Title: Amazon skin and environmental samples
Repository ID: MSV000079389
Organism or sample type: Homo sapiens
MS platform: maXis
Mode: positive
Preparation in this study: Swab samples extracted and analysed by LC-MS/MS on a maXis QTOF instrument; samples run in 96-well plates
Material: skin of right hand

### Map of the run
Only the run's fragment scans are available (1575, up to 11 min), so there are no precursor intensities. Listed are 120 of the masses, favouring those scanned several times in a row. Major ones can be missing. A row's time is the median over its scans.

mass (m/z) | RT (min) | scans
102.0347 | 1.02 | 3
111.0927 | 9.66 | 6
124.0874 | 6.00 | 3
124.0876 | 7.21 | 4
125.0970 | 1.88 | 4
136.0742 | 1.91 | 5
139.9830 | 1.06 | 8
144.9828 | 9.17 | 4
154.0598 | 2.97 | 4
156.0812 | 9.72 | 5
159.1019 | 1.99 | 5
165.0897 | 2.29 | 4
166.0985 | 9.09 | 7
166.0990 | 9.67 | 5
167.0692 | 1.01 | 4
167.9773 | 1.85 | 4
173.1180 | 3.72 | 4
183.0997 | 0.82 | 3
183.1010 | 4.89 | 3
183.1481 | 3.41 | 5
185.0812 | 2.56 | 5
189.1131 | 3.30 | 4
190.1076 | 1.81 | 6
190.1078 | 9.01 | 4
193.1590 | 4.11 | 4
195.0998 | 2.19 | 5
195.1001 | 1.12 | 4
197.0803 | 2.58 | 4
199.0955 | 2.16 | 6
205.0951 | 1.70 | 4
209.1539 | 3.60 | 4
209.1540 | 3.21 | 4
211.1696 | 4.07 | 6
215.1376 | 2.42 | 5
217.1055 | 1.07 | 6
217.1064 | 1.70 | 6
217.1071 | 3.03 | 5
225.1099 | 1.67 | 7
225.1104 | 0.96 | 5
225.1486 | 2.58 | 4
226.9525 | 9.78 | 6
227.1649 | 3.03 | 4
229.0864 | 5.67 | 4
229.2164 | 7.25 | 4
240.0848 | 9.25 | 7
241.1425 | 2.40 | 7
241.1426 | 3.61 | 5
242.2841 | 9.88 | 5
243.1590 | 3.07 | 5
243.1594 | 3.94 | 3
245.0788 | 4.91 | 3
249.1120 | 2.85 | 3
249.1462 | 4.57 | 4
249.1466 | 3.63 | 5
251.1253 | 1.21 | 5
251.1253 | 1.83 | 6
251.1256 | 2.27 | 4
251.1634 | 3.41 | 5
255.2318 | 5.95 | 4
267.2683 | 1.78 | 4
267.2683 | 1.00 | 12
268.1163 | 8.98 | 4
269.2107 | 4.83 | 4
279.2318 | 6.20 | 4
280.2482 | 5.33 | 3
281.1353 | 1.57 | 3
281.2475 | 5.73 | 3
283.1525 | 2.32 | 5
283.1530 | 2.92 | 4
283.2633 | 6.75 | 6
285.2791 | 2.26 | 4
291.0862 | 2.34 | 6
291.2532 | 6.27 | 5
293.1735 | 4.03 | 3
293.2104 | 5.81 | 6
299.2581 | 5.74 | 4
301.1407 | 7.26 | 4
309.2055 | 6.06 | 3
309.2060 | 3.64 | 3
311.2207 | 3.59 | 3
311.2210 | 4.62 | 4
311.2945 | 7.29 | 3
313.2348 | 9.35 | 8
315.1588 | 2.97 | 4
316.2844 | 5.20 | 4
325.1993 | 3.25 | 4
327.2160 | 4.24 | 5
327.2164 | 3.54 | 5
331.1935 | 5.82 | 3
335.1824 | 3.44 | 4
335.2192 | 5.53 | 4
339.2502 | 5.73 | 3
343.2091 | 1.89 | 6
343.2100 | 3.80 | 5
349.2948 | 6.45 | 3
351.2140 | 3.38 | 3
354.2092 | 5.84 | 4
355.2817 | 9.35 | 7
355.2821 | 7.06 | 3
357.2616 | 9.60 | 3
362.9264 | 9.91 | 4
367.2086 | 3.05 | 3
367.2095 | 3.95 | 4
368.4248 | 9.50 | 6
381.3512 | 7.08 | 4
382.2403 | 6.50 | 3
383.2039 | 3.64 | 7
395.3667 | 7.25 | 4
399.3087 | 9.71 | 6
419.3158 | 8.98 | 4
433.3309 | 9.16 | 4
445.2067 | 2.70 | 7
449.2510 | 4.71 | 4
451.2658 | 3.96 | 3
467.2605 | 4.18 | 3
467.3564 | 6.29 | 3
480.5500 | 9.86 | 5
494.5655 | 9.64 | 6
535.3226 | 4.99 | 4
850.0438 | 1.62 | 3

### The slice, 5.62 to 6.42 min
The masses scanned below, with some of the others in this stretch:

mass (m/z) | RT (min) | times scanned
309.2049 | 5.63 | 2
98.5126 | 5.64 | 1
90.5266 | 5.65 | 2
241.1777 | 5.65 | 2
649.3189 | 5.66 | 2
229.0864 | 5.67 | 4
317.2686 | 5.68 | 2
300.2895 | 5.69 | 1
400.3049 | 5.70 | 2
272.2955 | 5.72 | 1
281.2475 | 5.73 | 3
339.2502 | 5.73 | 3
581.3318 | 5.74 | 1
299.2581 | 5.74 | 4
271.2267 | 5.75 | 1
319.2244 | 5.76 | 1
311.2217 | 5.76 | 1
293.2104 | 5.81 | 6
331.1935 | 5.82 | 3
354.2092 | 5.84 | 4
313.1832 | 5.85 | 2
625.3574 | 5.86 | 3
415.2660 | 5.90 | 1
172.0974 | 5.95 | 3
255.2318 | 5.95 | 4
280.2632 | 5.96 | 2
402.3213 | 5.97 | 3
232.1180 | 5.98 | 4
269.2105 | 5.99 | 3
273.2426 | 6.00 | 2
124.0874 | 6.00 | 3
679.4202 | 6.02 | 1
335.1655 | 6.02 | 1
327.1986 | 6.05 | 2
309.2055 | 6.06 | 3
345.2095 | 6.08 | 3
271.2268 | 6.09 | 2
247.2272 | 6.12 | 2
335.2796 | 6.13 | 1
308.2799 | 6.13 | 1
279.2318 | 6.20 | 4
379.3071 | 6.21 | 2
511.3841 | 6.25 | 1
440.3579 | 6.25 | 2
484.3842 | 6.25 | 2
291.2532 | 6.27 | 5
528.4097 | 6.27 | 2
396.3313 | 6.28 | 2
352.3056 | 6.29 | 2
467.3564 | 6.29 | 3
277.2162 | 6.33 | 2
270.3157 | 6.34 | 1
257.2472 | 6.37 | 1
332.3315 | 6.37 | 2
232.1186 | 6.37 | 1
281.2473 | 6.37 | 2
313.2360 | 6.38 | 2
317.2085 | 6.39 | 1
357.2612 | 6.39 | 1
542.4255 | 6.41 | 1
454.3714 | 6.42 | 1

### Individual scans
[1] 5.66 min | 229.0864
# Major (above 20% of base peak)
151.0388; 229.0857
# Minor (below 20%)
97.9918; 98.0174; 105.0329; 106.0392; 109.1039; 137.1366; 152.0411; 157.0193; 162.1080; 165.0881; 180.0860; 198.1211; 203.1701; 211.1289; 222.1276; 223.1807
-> Tentatively oxybenzone, COc1ccc(C(=O)c2ccccc2)c(O)c1 or a related isomer (C14H12O3, [M+H]+). Class: Benzene and substituted derivatives.
Candidates for C14H12O3 [M+H]+, with the chance of each: oxybenzone, COc1ccc(C(=O)c2ccccc2)c(O)c1: 0.32 | (2-hydroxy-5-methoxyphenyl)-phenylmethanone, COc1ccc(O)c(C(=O)c2ccccc2)c1: 0.07 | (4-hydroxy-3-methoxyphenyl)-phenylmethanone, COc1cc(C(=O)c2ccccc2)ccc1O: 0.03 | not listed: 0.58
Peak assignments: 105.0329 C7H5O+ | 151.0388 C8H7O3+ | 229.0857 C14H13O3+ precursor

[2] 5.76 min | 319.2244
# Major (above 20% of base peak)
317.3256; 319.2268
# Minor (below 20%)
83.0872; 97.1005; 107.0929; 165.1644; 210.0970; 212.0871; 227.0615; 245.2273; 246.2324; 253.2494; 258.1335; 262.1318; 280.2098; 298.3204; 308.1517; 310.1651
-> Composition C18H32NaO3+; not identified further. This ion alone may not settle the call.

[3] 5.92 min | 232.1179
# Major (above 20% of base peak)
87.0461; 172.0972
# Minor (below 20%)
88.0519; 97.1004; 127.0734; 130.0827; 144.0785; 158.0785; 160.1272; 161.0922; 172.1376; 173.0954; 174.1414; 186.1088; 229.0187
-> Ion C10H18NO5+, likely [M+H]+ of C10H17NO5; structure open.
Peak assignments: 97.1004 C7H13+ | 172.0972 C8H14NO3+

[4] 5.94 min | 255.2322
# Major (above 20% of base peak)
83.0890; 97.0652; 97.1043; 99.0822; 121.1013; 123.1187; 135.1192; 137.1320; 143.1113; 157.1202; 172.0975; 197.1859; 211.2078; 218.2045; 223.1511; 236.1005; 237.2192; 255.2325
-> Composition C16H31O2+; not identified further. Much of the strong signal is not assigned to this ion.

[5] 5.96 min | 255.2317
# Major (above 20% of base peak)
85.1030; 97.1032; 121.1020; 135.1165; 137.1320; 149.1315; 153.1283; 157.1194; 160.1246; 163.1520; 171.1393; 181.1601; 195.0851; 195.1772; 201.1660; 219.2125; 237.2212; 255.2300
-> Composition C16H31O2+; not identified further.

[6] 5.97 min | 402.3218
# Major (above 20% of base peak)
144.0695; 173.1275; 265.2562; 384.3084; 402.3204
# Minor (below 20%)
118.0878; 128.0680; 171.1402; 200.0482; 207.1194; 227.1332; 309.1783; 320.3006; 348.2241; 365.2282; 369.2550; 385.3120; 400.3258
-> Best ion formula, uncertain: C22H44NO5+. Much of the strong signal is not assigned to this ion.

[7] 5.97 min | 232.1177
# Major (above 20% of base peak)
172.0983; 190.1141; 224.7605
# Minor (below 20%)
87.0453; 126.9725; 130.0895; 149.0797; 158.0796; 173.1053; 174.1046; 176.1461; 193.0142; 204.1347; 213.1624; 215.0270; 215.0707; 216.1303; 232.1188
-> Composition C10H18NO5+; not identified further. A better scan would help confirm this.

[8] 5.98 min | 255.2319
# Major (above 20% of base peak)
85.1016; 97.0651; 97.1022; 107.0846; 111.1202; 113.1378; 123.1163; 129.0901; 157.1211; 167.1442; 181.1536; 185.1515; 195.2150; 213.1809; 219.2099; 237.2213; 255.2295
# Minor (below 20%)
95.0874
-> Composition C16H31O2+; not identified further.

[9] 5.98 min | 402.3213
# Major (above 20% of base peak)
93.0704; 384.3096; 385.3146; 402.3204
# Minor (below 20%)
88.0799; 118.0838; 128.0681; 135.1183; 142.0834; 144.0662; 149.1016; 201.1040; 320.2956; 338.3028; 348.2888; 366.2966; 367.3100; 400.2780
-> Best ion formula, uncertain: C22H44NO5+.

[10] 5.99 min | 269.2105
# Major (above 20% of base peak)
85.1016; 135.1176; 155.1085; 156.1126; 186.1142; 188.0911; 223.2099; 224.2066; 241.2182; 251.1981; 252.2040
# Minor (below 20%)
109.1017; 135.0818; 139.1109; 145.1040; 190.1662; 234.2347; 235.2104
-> Best ion formula, uncertain: C16H29O3+. Much of the strong signal is not assigned to this ion.

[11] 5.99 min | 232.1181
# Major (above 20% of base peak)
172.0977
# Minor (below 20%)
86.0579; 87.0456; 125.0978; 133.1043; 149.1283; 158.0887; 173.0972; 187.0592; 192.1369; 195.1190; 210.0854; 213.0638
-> Best ion formula, uncertain: C10H18NO5+.
Peak assignments: 172.0977 C8H14NO3+ | 187.0592 C8H11O5+

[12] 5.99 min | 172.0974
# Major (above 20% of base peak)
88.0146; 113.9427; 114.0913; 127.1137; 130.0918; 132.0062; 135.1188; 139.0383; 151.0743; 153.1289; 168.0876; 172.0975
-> Best ion formula, uncertain: C8H14NO3+. Much of the strong signal is not assigned to this ion.

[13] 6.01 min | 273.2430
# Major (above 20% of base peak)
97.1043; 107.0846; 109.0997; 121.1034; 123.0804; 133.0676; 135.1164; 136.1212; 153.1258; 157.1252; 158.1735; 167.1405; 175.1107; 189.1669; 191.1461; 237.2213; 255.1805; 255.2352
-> Ion C16H33O3+, likely [M+H]+ of C16H32O3; structure open. Much of the strong signal is not assigned to this ion.

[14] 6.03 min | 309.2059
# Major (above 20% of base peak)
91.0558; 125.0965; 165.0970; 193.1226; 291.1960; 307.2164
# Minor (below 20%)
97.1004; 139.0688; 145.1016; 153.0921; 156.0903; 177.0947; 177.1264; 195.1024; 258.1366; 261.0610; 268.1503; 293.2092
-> Best ion formula, uncertain: C18H29O4+. Much of the strong signal is not assigned to this ion.

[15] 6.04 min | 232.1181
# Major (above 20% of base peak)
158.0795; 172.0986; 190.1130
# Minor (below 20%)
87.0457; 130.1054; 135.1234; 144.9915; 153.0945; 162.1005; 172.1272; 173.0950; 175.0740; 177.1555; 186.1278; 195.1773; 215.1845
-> Composition C10H18NO5+; not identified further. A better scan would help confirm this. Much of the strong signal is not assigned to this ion.

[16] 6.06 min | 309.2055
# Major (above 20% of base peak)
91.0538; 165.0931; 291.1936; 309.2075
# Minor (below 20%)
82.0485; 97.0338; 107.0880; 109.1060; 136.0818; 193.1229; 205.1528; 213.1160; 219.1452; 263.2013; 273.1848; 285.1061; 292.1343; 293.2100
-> Best ion formula, uncertain: C18H29O4+. Much of the strong signal is not assigned to this ion.

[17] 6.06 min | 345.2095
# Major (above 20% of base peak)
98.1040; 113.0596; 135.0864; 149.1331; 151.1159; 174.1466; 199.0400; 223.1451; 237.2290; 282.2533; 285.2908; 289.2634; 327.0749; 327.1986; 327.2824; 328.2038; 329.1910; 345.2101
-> Best ion formula, uncertain: C18H33O4S+. May be an in-source fragment. Much of the strong signal is not assigned to this ion.

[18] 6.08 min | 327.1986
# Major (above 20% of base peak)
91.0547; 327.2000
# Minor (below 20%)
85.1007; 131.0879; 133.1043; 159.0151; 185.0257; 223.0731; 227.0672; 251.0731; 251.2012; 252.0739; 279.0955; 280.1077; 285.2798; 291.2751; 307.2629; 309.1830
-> Best ion formula, uncertain: C18H31O3S+.

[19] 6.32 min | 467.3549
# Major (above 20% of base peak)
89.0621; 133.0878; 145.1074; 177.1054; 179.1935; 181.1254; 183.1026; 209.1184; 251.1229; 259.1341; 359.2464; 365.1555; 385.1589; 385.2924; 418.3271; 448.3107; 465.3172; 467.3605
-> Best ion formula, uncertain: C24H51O8+. A better scan would help confirm this. Much of the strong signal is not assigned to this ion.

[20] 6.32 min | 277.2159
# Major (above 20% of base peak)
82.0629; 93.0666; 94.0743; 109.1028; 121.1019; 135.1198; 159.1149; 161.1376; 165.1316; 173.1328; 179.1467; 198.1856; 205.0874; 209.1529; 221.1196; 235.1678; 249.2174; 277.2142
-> Best ion formula, uncertain: C18H29O2+. Much of the strong signal is not assigned to this ion.

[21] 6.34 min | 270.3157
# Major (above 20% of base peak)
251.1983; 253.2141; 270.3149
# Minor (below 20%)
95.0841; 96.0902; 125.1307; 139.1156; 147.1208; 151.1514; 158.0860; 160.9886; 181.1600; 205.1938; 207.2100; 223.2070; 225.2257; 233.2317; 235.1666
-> Best ion formula, uncertain: C18H40N+. Much of the strong signal is not assigned to this ion.

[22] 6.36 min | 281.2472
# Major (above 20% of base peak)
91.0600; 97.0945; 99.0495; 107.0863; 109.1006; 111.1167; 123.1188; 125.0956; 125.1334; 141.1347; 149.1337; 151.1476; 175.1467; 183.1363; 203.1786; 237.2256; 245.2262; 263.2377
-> Composition C18H33O2+; not identified further. Much of the strong signal is not assigned to this ion.

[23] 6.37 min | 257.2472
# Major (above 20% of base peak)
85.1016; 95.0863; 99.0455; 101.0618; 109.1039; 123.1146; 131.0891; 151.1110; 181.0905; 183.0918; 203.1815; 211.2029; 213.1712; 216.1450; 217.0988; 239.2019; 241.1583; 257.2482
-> Best ion formula, uncertain: C16H33O2+. Much of the strong signal is not assigned to this ion.

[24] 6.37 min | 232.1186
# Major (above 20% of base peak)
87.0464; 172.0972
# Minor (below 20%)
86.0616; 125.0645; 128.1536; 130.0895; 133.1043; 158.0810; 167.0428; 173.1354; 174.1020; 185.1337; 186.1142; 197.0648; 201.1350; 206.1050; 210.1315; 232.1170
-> Composition C10H18NO5+; not identified further. Much of the strong signal is not assigned to this ion.

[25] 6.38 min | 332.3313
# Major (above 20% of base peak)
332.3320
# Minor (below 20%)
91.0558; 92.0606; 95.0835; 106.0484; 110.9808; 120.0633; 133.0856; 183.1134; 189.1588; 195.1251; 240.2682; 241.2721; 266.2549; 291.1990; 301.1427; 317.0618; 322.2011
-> Composition C23H42N+; not identified further.

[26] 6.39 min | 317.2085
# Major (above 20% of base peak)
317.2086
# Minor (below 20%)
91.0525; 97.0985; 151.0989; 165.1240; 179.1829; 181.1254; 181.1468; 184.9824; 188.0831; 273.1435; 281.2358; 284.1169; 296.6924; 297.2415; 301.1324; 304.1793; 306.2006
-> Composition C18H30NaO3+; not identified further. This ion alone may not settle the call.

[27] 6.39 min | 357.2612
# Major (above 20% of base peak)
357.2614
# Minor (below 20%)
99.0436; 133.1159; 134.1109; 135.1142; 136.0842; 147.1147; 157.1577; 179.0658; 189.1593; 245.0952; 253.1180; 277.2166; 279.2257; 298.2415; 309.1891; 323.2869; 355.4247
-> Best ion formula, uncertain: C18H38NaO5+. This ion alone may not settle the call.

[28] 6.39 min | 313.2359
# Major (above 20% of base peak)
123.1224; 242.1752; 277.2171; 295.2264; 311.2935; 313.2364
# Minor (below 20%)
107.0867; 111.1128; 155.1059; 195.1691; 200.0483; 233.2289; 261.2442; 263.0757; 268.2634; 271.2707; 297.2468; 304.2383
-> Best ion formula, uncertain: C18H33O4+. A better scan would help confirm this. Much of the strong signal is not assigned to this ion.

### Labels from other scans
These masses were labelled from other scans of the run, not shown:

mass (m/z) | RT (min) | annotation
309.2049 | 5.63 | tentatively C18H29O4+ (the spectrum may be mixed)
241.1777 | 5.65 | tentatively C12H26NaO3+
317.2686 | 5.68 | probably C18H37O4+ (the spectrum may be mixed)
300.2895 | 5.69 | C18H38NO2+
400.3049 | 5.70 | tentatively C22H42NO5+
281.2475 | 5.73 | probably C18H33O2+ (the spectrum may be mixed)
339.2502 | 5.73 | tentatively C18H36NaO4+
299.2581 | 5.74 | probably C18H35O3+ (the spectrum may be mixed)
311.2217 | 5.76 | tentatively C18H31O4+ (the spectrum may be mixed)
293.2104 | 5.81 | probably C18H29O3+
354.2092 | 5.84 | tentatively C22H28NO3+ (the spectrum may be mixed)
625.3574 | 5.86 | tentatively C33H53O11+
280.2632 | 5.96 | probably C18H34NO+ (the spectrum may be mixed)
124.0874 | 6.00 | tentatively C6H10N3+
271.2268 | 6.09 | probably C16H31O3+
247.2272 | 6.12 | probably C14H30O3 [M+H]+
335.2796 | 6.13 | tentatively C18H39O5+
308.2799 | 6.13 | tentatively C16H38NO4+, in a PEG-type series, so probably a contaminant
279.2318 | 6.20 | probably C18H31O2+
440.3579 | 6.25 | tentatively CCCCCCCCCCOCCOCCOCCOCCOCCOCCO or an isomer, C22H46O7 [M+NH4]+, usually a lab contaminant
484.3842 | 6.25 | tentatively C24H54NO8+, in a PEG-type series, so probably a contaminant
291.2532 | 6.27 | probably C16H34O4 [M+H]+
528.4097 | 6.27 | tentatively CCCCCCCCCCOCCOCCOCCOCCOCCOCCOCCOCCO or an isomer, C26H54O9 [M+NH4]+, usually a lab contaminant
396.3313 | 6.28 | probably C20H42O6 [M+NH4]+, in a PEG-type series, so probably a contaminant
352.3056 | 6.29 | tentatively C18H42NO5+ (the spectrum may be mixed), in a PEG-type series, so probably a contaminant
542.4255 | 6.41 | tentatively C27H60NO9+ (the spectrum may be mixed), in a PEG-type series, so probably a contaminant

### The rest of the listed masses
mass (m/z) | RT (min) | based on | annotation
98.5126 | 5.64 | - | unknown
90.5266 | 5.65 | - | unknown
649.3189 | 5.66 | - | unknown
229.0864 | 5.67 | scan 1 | tentatively oxybenzone or an isomer, C14H12O3 [M+H]+
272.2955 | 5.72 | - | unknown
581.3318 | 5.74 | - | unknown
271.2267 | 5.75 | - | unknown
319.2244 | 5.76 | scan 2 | probably C18H32NaO3+
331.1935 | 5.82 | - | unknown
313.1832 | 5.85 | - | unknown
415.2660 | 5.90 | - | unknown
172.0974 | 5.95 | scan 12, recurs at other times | tentatively C8H14NO3+ (the spectrum may be mixed) (perhaps background, or a peak's tail)
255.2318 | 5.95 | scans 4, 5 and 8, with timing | probably [M+H-H2O]+ of the molecule that gives 273.2426 (C16H32O3)
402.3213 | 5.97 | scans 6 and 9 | tentatively C22H44NO5+ (the spectrum may be mixed)
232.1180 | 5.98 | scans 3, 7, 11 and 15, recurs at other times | probably C10H17NO5 [M+H]+ (perhaps background, or a peak's tail)
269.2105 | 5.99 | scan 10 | tentatively C16H29O3+ (the spectrum may be mixed)
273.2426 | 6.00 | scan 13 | probably C16H32O3 [M+H]+ (the spectrum may be mixed)
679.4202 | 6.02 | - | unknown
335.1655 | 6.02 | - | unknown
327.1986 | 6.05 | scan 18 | tentatively C18H31O3S+
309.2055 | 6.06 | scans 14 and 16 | tentatively C18H29O4+ (the spectrum may be mixed)
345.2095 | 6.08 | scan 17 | tentatively C18H33O4S+ (the spectrum may be mixed)
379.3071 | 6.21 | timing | probably [M+H]+ of the molecule that gives 396.3313 (C20H42O6), in a PEG-type series, so probably a contaminant
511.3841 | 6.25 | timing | probably [M+H]+ of the molecule that gives 528.4097 (tentatively CCCCCCCCCCOCCOCCOCCOCCOCCOCCOCCOCCO or an isomer), usually a lab contaminant
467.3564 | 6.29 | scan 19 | tentatively C24H51O8+ (the spectrum may be mixed)
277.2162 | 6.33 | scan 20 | tentatively C18H29O2+ (the spectrum may be mixed)
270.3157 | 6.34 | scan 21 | tentatively C18H40N+ (the spectrum may be mixed)
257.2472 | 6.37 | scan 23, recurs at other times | tentatively C16H33O2+ (the spectrum may be mixed) (perhaps background, or a peak's tail)
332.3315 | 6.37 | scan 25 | probably C23H42N+
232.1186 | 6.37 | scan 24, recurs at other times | probably C10H18NO5+ (the spectrum may be mixed) (perhaps background, or a peak's tail)
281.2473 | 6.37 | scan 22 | probably C18H33O2+ (the spectrum may be mixed)
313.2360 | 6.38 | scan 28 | tentatively C18H33O4+ (the spectrum may be mixed)
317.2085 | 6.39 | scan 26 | probably C18H30NaO3+
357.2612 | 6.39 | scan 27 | tentatively C18H38NaO5+
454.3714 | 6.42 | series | likely an ethoxylated polymer, in a series with steps of C2H4O

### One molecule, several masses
- At 6.00 min, 2 masses probably come from one molecule, C16H32O3: 273.2426 [M+H]+ and 255.2318 [M+H-H2O]+.
- At 6.27 min, 2 masses probably come from one molecule, tentatively CCCCCCCCCCOCCOCCOCCOCCOCCOCCOCCOCCO or an isomer (C26H54O9), usually a lab contaminant: 528.4097 [M+NH4]+ and 511.3841 [M+H]+.
- At 6.28 min, 2 masses probably come from one molecule, C20H42O6, in a PEG-type series, so probably a contaminant: 396.3313 [M+NH4]+ and 379.3071 [M+H]+.